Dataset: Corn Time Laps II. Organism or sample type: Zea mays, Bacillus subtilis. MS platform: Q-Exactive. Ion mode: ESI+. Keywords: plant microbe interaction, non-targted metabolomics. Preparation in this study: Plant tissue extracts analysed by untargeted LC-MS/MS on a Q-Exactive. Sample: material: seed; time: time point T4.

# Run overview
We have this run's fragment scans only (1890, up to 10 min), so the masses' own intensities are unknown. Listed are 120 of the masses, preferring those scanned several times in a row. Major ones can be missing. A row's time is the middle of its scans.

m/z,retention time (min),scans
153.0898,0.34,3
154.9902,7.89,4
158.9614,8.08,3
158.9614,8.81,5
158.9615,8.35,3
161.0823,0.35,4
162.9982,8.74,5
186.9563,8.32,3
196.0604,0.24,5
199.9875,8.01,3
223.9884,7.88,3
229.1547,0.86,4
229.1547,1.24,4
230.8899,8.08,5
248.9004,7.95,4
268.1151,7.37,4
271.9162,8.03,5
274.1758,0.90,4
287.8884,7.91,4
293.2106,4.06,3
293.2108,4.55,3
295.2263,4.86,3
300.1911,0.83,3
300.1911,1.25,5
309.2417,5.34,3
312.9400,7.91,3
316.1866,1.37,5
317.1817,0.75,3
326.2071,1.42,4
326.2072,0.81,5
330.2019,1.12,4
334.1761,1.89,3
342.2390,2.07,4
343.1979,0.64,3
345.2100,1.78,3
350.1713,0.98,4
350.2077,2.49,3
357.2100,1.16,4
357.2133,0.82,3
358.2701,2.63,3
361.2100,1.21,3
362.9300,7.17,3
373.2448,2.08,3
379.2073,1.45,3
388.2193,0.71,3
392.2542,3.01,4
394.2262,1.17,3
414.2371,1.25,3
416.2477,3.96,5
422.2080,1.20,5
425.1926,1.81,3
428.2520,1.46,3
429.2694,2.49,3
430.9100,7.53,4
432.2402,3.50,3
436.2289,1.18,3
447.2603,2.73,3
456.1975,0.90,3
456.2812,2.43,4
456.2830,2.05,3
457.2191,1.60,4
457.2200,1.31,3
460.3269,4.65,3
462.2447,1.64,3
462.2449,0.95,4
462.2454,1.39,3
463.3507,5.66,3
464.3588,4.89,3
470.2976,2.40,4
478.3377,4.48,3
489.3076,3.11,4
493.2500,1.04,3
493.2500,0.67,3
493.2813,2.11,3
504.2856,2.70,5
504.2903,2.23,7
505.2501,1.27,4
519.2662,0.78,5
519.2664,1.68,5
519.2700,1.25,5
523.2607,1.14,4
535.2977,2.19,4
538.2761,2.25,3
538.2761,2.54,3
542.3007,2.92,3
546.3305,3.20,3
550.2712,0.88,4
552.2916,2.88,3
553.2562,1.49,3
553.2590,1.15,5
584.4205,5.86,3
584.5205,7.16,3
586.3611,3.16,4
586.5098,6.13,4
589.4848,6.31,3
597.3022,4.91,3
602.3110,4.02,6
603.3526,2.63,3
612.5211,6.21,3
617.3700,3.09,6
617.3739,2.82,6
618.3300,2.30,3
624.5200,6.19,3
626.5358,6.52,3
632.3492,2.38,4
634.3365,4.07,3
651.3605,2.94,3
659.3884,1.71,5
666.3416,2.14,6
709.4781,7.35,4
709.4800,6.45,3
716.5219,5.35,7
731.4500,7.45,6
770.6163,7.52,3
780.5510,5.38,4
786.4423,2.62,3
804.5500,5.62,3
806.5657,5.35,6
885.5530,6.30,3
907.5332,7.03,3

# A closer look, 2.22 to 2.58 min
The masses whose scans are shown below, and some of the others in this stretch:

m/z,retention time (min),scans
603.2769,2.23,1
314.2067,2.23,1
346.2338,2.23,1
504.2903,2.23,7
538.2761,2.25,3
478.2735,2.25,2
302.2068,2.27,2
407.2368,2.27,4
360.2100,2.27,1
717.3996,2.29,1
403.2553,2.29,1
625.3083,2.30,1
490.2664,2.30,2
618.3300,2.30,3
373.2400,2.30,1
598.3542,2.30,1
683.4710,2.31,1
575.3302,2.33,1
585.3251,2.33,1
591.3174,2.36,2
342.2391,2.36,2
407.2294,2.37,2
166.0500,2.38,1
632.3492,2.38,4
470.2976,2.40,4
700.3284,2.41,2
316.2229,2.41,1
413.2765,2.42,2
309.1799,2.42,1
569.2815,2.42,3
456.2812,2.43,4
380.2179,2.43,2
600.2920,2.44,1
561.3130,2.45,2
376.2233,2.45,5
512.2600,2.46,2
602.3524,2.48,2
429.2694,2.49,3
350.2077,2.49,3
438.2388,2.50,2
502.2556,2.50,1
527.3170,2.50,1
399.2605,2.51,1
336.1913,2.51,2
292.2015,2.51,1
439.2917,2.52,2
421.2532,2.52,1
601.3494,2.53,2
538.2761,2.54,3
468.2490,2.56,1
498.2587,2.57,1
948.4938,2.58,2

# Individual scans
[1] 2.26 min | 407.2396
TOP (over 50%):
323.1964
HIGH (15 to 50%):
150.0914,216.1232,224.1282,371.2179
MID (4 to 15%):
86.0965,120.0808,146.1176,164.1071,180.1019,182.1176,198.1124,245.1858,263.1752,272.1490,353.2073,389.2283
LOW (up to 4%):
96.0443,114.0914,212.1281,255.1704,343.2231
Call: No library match. Tentative formulas, best first: C18H35N2O8+ 0.17. Neutral losses: 2 H2O to 371.2179, 3 H2O to 353.2073. Fragments with one fitting formula: 86.0965 C5H12N+.

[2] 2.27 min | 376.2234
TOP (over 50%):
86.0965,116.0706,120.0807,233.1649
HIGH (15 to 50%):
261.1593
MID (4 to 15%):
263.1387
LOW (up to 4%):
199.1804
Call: [M+H]+ of C20H29N3O4; a weak lead is Leu-Phe-Pro, CC(C)CC(N)C(=O)NC(Cc1ccccc1)C(=O)N1CCCC1C(=O)O or something close to it. Class: Carboxylic acids and derivatives.
Possible structures for C20H29N3O4 [M+H]+ (probability): Leu-Phe-Pro, CC(C)CC(N)C(=O)NC(Cc1ccccc1)C(=O)N1CCCC1C(=O)O (25%); Ile-Phe-Pro, CCC(C)C(N)C(=O)NC(Cc1ccccc1)C(=O)N1CCCC1C(=O)O (9%); Phe-Leu-Pro, CC(C)CC(NC(=O)C(N)Cc1ccccc1)C(=O)N1CCCC1C(=O)O (4%); Phe-Ile-Pro, CCC(C)C(NC(=O)C(N)Cc1ccccc1)C(=O)N1CCCC1C(=O)O (4%); not listed (58%)
Peaks: 263.1387: C14H19N2O3+; 261.1593: C15H21N2O2+; 233.1649: C14H21N2O+; 120.0807: C8H10N+; 116.0706: C5H10NO2+; 86.0965: C5H12N+

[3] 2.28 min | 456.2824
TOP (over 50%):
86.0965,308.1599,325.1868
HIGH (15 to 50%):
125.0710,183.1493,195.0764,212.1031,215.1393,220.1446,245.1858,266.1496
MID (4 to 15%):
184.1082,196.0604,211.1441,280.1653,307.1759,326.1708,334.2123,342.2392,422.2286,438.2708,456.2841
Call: C21H38N5O6+; most likely C21H37N5O6 as [M+H]+. No structure assigned. This scan alone may not settle the call.
Possible structures for C21H37N5O6 [M+H]+ (probability): Gln-Leu-Val-Pro, CC(C)CC(NC(=O)C(N)CCC(N)=O)C(=O)NC(C(=O)N1CCCC1C(=O)O)C(C)C (19%); not listed (81%)
Peaks: 456.2841: C21H38N5O6+ (precursor); 438.2708: C21H36N5O5+ loss of H2O; 342.2392: C17H32N3O4+; 334.2123: C18H28N3O3+; 326.1708: C15H24N3O5+; 325.1868: C15H25N4O4+; 308.1599: C15H22N3O4+; 307.1759: C15H23N4O3+; 280.1653: C14H22N3O3+; 266.1496: C13H20N3O3+; 245.1858: C12H25N2O3+; 220.1446: C12H18N3O+; 215.1393: C10H19N2O3+; 212.1031: C9H14N3O3+; 211.1441: C11H19N2O2+; 196.0604: C9H10NO4+; 195.0764: C9H11N2O3+; 184.1082: C8H14N3O2+; 183.1493: C10H19N2O+; 125.0710: C6H9N2O+; 86.0965: C5H12N+

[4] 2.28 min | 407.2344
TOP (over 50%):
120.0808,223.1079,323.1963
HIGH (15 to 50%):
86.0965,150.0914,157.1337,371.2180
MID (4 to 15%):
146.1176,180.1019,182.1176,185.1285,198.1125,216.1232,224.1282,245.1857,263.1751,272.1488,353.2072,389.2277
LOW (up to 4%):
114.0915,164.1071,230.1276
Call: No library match. No formula scored well. Fragments with one fitting formula: 120.0808 C8H10N+, 86.0965 C5H12N+.

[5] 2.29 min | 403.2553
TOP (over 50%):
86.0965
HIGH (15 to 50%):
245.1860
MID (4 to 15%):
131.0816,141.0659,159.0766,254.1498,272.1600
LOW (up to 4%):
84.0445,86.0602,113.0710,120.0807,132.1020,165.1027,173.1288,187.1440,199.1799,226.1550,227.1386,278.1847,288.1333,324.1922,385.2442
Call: C18H35N4O6+; most likely C18H34N4O6 as [M+H]+. No structure assigned. Class: Polypeptides.
Peaks: 272.1600: C12H22N3O4+; 254.1498: C12H20N3O3+; 245.1860: C12H25N2O3+; 159.0766: C6H11N2O3+; 141.0659: C6H9N2O2+; 131.0816: C5H11N2O2+; 86.0965: C5H12N+

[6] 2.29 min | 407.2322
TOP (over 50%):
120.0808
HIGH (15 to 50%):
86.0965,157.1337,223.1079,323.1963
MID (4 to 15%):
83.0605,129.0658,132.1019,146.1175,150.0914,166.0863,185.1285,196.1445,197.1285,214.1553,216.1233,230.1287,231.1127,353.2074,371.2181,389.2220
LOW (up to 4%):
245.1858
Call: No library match. Tentative formulas, best first: C17H35N4O5S+ 0.10. Fragments with one fitting formula: 120.0808 C8H10N+, 86.0965 C5H12N+.

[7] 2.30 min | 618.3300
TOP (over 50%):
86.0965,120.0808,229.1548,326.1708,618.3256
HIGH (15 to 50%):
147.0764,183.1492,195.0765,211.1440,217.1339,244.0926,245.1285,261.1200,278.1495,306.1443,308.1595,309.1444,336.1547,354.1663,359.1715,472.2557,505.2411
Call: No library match. No formula scored well. Fragments with one fitting formula: 147.0764 C5H11N2O3+, 120.0808 C8H10N+, 86.0965 C5H12N+.

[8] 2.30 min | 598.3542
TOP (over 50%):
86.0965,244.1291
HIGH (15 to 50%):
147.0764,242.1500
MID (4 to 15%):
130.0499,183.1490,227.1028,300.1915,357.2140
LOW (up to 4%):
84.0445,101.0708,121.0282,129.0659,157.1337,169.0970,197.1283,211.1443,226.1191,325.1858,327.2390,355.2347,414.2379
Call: C27H48N7O8+; most likely C27H47N7O8 as [M+H]+. No structure assigned. Class: Polypeptides.
Peaks: 357.2140: C16H29N4O5+; 242.1500: C11H20N3O3+; 183.1490: C10H19N2O+; 147.0764: C5H11N2O3+; 130.0499: C5H8NO3+; 86.0965: C5H12N+

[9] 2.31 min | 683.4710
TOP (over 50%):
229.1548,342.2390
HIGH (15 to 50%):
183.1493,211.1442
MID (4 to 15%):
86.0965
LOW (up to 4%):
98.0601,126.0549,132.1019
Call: Ion formula probably C34H63N6O8+.
Peaks: 342.2390: C17H32N3O4+; 229.1548: C11H21N2O3+; 211.1442: C11H19N2O2+; 183.1493: C10H19N2O+; 86.0965: C5H12N+

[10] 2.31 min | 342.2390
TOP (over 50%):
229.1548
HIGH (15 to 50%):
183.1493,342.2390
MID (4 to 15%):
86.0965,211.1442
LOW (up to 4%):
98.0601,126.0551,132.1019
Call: C17H31N3O4, seen as [M+H]+. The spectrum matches diprotin A, CCC(C)C(N)C(=O)N1CCCC1C(=O)NC(C(=O)O)C(C)CC (MSI level 2). Regioisomers cannot be ruled out by MS2.
Peaks: 342.2390: C17H32N3O4+ (precursor); 229.1548: C11H21N2O3+; 211.1442: C11H19N2O2+; 183.1493: C10H19N2O+; 132.1019: C6H14NO2+; 126.0551: C6H8NO2+; 98.0601: C5H8NO+; 86.0965: C5H12N+

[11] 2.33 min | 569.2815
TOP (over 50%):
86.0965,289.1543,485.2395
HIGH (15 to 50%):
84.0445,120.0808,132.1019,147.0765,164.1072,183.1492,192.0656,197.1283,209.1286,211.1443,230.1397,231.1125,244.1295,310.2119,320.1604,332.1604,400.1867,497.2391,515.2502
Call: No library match. Tentative formulas, best first: C26H41N4O10+ 0.21. Neutral losses: 3 H2O to 515.2502. Fragments with one fitting formula: 147.0765 C5H11N2O3+, 120.0808 C8H10N+, 86.0965 C5H12N+, 84.0445 C4H6NO+.

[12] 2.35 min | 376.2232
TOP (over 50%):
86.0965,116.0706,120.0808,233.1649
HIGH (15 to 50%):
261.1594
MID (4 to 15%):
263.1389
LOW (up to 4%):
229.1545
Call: [M+H]+ of C20H29N3O4; a weak lead is Leu-Phe-Pro, CC(C)CC(N)C(=O)NC(Cc1ccccc1)C(=O)N1CCCC1C(=O)O or something close to it. Class: Carboxylic acids and derivatives.
Possible structures for C20H29N3O4 [M+H]+ (probability): Leu-Phe-Pro, CC(C)CC(N)C(=O)NC(Cc1ccccc1)C(=O)N1CCCC1C(=O)O (25%); Ile-Phe-Pro, CCC(C)C(N)C(=O)NC(Cc1ccccc1)C(=O)N1CCCC1C(=O)O (9%); Phe-Leu-Pro, CC(C)CC(NC(=O)C(N)Cc1ccccc1)C(=O)N1CCCC1C(=O)O (4%); Phe-Ile-Pro, CCC(C)C(NC(=O)C(N)Cc1ccccc1)C(=O)N1CCCC1C(=O)O (4%); not listed (58%)
Peaks: 263.1389: C14H19N2O3+; 261.1594: C15H21N2O2+; 233.1649: C14H21N2O+; 120.0808: C8H10N+; 116.0706: C5H10NO2+; 86.0965: C5H12N+

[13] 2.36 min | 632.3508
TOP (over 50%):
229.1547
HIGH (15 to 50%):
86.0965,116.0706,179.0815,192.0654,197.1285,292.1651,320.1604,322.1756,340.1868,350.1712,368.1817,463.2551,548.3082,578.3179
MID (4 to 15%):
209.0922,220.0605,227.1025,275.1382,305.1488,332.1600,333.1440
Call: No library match. No formula scored well. Neutral losses: 3 H2O to 578.3179. Fragments with one fitting formula: 116.0706 C5H10NO2+, 86.0965 C5H12N+.

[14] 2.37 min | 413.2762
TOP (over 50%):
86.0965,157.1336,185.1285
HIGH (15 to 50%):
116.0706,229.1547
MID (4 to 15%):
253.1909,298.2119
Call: [M+H]+ of C20H36N4O5; a weak lead is CCC(C)C(N)C(=O)NC(CC(C)C)C(=O)NC(C)C(=O)N1CCCC1C(=O)O or something close to it. Class: Polypeptides.
Peaks: 298.2119: C15H28N3O3+; 253.1909: C14H25N2O2+; 229.1547: C11H21N2O3+; 185.1285: C9H17N2O2+; 157.1336: C8H17N2O+; 116.0706: C5H10NO2+; 86.0965: C5H12N+

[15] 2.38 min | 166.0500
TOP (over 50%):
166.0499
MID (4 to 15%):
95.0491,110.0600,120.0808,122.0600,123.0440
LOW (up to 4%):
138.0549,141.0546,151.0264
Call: C8H8NO3+; most likely C8H7NO3 as [M+H]+. No structure assigned.
Possible structures for C8H7NO3 [M+H]+ (probability): Coixol, COc1ccc2nc(O)oc2c1 (22%); 5-methoxy-3H-1,3-benzoxazol-2-one, COc1ccc2oc(=O)[nH]c2c1 (11%); not listed (67%)
Peaks: 166.0499: C8H8NO3+ (precursor); 151.0264: C7H5NO3+•; 138.0549: C7H8NO2+ loss of CO; 123.0440: C7H7O2+ loss of HNCO; 122.0600: C7H8NO+ loss of CO2; 110.0600: C6H8NO+ loss of C2O2; 95.0491: C6H7O+ loss of C2HNO2

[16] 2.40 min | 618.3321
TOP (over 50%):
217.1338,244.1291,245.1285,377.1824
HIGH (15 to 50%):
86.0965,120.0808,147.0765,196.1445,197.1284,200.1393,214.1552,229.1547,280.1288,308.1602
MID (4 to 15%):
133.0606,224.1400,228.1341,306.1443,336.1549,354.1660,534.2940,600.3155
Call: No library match. No formula scored well. Fragments with one fitting formula: 120.0808 C8H10N+, 86.0965 C5H12N+.

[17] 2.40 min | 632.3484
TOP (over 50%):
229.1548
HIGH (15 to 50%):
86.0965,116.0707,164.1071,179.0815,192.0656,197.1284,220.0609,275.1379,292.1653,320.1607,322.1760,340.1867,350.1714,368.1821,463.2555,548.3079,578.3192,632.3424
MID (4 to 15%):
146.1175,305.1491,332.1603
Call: Ion formula probably C28H50N5O11+. This scan alone may not settle the call.
Peaks: 578.3192: C28H44N5O8+ loss of 3 H2O; 463.2555: C22H39O10+; 368.1821: C17H26N3O6+; 350.1714: C17H24N3O5+; 340.1867: C16H26N3O5+; 332.1603: C17H22N3O4+; 322.1760: C16H24N3O4+; 320.1607: C16H22N3O4+; 305.1491: C16H21N2O4+; 292.1653: C15H22N3O3+; 275.1379: C15H19N2O3+; 229.1548: C11H21N2O3+; 197.1284: C10H17N2O2+; 192.0656: C10H10NO3+; 179.0815: C9H11N2O2+; 164.1071: C10H14NO+; 146.1175: C7H16NO2+; 116.0707: C5H10NO2+; 86.0965: C5H12N+

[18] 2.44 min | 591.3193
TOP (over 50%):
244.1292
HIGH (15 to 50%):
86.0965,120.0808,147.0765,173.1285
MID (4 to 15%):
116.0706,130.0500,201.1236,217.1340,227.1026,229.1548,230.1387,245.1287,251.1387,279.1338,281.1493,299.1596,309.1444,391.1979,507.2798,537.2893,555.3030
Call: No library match. No formula scored well. Fragments with one fitting formula: 130.0500 C5H8NO3+, 120.0808 C8H10N+, 116.0706 C5H10NO2+, 86.0965 C5H12N+.

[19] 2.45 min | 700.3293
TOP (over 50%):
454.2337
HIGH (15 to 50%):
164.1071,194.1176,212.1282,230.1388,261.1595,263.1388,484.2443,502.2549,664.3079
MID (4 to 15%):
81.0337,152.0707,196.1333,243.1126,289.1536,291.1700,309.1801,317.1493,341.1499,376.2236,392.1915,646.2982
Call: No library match. No formula scored well. Neutral losses: 2 H2O to 664.3079, C12H20O10 to 376.2236.

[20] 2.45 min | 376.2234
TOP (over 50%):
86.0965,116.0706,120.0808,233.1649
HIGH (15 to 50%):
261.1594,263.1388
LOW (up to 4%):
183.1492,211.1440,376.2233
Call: [M+H]+ of C20H29N3O4; a weak lead is Leu-Phe-Pro, CC(C)CC(N)C(=O)NC(Cc1ccccc1)C(=O)N1CCCC1C(=O)O or something close to it.
Possible structures for C20H29N3O4 [M+H]+ (probability): Leu-Phe-Pro, CC(C)CC(N)C(=O)NC(Cc1ccccc1)C(=O)N1CCCC1C(=O)O (25%); Ile-Phe-Pro, CCC(C)C(N)C(=O)NC(Cc1ccccc1)C(=O)N1CCCC1C(=O)O (9%); Phe-Leu-Pro, CC(C)CC(NC(=O)C(N)Cc1ccccc1)C(=O)N1CCCC1C(=O)O (4%); Phe-Ile-Pro, CCC(C)C(NC(=O)C(N)Cc1ccccc1)C(=O)N1CCCC1C(=O)O (4%); not listed (58%)
Peaks: 376.2233: C20H30N3O4+ (precursor); 263.1388: C14H19N2O3+; 261.1594: C15H21N2O2+; 233.1649: C14H21N2O+; 120.0808: C8H10N+; 116.0706: C5H10NO2+; 86.0965: C5H12N+

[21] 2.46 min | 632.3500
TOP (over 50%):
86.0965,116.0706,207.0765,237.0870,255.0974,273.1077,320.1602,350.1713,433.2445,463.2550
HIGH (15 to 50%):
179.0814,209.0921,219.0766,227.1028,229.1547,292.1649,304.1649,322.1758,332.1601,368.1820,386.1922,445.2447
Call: C28H50N5O11+; most likely C28H49N5O11 as [M+H]+. No structure assigned. This scan alone may not settle the call.
Peaks: 463.2550: C22H39O10+; 445.2447: C22H37O9+; 433.2445: C21H37O9+; 386.1922: C17H28N3O7+; 368.1820: C17H26N3O6+; 350.1713: C17H24N3O5+; 332.1601: C17H22N3O4+; 322.1758: C16H24N3O4+; 320.1602: C16H22N3O4+; 304.1649: C16H22N3O3+; 292.1649: C15H22N3O3+; 273.1077: C11H17N2O6+; 255.0974: C11H15N2O5+; 237.0870: C11H13N2O4+; 229.1547: C11H21N2O3+; 227.1028: C10H15N2O4+; 219.0766: C11H11N2O3+; 209.0921: C10H13N2O3+; 207.0765: C10H11N2O3+; 179.0814: C9H11N2O2+; 116.0706: C5H10NO2+; 86.0965: C5H12N+

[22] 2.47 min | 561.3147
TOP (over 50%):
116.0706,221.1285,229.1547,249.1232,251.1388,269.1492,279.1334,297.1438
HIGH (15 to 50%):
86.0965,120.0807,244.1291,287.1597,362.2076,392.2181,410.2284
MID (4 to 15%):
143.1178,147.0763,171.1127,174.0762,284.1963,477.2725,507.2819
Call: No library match. No formula scored well. Fragments with one fitting formula: 147.0763 C5H11N2O3+, 120.0807 C8H10N+, 116.0706 C5H10NO2+, 86.0965 C5H12N+.

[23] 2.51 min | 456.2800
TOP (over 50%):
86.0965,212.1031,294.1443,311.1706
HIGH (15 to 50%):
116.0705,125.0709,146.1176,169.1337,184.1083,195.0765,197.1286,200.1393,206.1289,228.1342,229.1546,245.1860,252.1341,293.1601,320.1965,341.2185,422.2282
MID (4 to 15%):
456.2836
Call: C21H38N5O6+; most likely C21H37N5O6 as [M+H]+. No structure assigned. This scan alone may not settle the call.
Peaks: 456.2836: C21H38N5O6+ (precursor); 341.2185: C16H29N4O4+; 320.1965: C17H26N3O3+; 311.1706: C14H23N4O4+; 294.1443: C14H20N3O4+; 293.1601: C14H21N4O3+; 252.1341: C12H18N3O3+; 245.1860: C12H25N2O3+; 229.1546: C11H21N2O3+; 228.1342: C10H18N3O3+; 212.1031: C9H14N3O3+; 206.1289: C11H16N3O+; 200.1393: C9H18N3O2+; 197.1286: C10H17N2O2+; 195.0765: C9H11N2O3+; 184.1083: C8H14N3O2+; 169.1337: C9H17N2O+; 146.1176: C7H16NO2+; 125.0709: C6H9N2O+; 116.0705: C5H10NO2+; 86.0965: C5H12N+

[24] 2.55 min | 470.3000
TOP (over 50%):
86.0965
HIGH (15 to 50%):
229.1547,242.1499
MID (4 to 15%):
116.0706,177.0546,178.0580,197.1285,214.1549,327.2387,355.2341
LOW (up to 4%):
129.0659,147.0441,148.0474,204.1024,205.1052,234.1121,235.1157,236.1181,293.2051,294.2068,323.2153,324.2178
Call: C22H40N5O6+; most likely C22H39N5O6 as [M+H]+. No structure assigned.
Peaks: 355.2341: C17H31N4O4+; 327.2387: C16H31N4O3+; 242.1499: C11H20N3O3+; 229.1547: C11H21N2O3+; 214.1549: C10H20N3O2+; 197.1285: C10H17N2O2+; 177.0546: C10H9O3+; 116.0706: C5H10NO2+; 86.0965: C5H12N+

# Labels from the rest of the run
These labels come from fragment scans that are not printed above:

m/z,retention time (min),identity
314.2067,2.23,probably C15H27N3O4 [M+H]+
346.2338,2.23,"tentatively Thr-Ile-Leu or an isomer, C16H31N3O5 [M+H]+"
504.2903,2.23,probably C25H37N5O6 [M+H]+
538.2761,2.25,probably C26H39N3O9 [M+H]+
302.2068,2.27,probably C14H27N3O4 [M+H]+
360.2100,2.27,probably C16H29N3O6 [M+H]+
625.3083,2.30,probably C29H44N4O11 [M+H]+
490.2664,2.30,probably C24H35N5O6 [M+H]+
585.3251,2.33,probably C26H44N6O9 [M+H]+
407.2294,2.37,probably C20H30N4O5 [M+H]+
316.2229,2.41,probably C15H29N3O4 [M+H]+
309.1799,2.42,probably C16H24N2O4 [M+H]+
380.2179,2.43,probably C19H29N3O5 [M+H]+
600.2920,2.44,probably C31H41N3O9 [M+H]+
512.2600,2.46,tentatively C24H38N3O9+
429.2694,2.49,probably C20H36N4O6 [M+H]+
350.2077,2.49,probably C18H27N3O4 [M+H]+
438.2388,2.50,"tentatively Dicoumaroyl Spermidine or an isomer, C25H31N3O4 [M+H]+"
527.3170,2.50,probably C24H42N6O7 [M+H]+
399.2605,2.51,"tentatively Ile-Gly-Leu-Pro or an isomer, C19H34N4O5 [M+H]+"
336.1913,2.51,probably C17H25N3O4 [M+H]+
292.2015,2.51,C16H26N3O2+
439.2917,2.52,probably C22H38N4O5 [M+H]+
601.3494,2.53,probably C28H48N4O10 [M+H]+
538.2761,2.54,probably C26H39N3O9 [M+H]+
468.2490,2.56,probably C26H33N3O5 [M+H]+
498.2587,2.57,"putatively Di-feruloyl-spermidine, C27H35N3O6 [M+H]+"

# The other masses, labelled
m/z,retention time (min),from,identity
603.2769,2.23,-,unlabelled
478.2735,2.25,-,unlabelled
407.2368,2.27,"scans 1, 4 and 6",unlabelled
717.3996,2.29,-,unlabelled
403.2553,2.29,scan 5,probably C18H34N4O6 [M+H]+
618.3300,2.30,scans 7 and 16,unlabelled
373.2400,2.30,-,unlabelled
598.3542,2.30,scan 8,probably C27H47N7O8 [M+H]+
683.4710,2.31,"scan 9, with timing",probably [2M+H]+ of the molecule that gives 342.2391 (putatively diprotin A or an isomer)
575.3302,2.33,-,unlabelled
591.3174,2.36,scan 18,unlabelled
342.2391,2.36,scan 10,"putatively diprotin A or an isomer, C17H31N3O4 [M+H]+"
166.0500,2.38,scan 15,probably C8H7NO3 [M+H]+
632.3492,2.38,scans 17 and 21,probably C28H49N5O11 [M+H]+
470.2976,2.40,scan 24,probably C22H39N5O6 [M+H]+
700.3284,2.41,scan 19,unlabelled
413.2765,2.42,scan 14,"tentatively CCC(C)C(N)C(=O)NC(CC(C)C)C(=O)NC(C)C(=O)N1CCCC1C(=O)O or an isomer, C20H36N4O5 [M+H]+"
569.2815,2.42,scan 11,unlabelled
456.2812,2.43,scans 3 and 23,probably C21H37N5O6 [M+H]+
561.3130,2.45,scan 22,unlabelled
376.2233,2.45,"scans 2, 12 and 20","tentatively Leu-Phe-Pro or an isomer, C20H29N3O4 [M+H]+"
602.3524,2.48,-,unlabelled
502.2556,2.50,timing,probably [M+H-2H2O]+ of the molecule that gives 538.2761 (C26H39N3O9)
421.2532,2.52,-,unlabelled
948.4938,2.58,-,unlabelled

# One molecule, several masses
- At 2.36 min, 2 masses probably come from one molecule, putatively diprotin A or an isomer (C17H31N3O4): 342.2391 [M+H]+ and 683.4710 [2M+H]+.
- At 2.54 min, 2 masses probably come from one molecule, C26H39N3O9: 538.2761 [M+H]+ and 502.2556 [M+H-2H2O]+.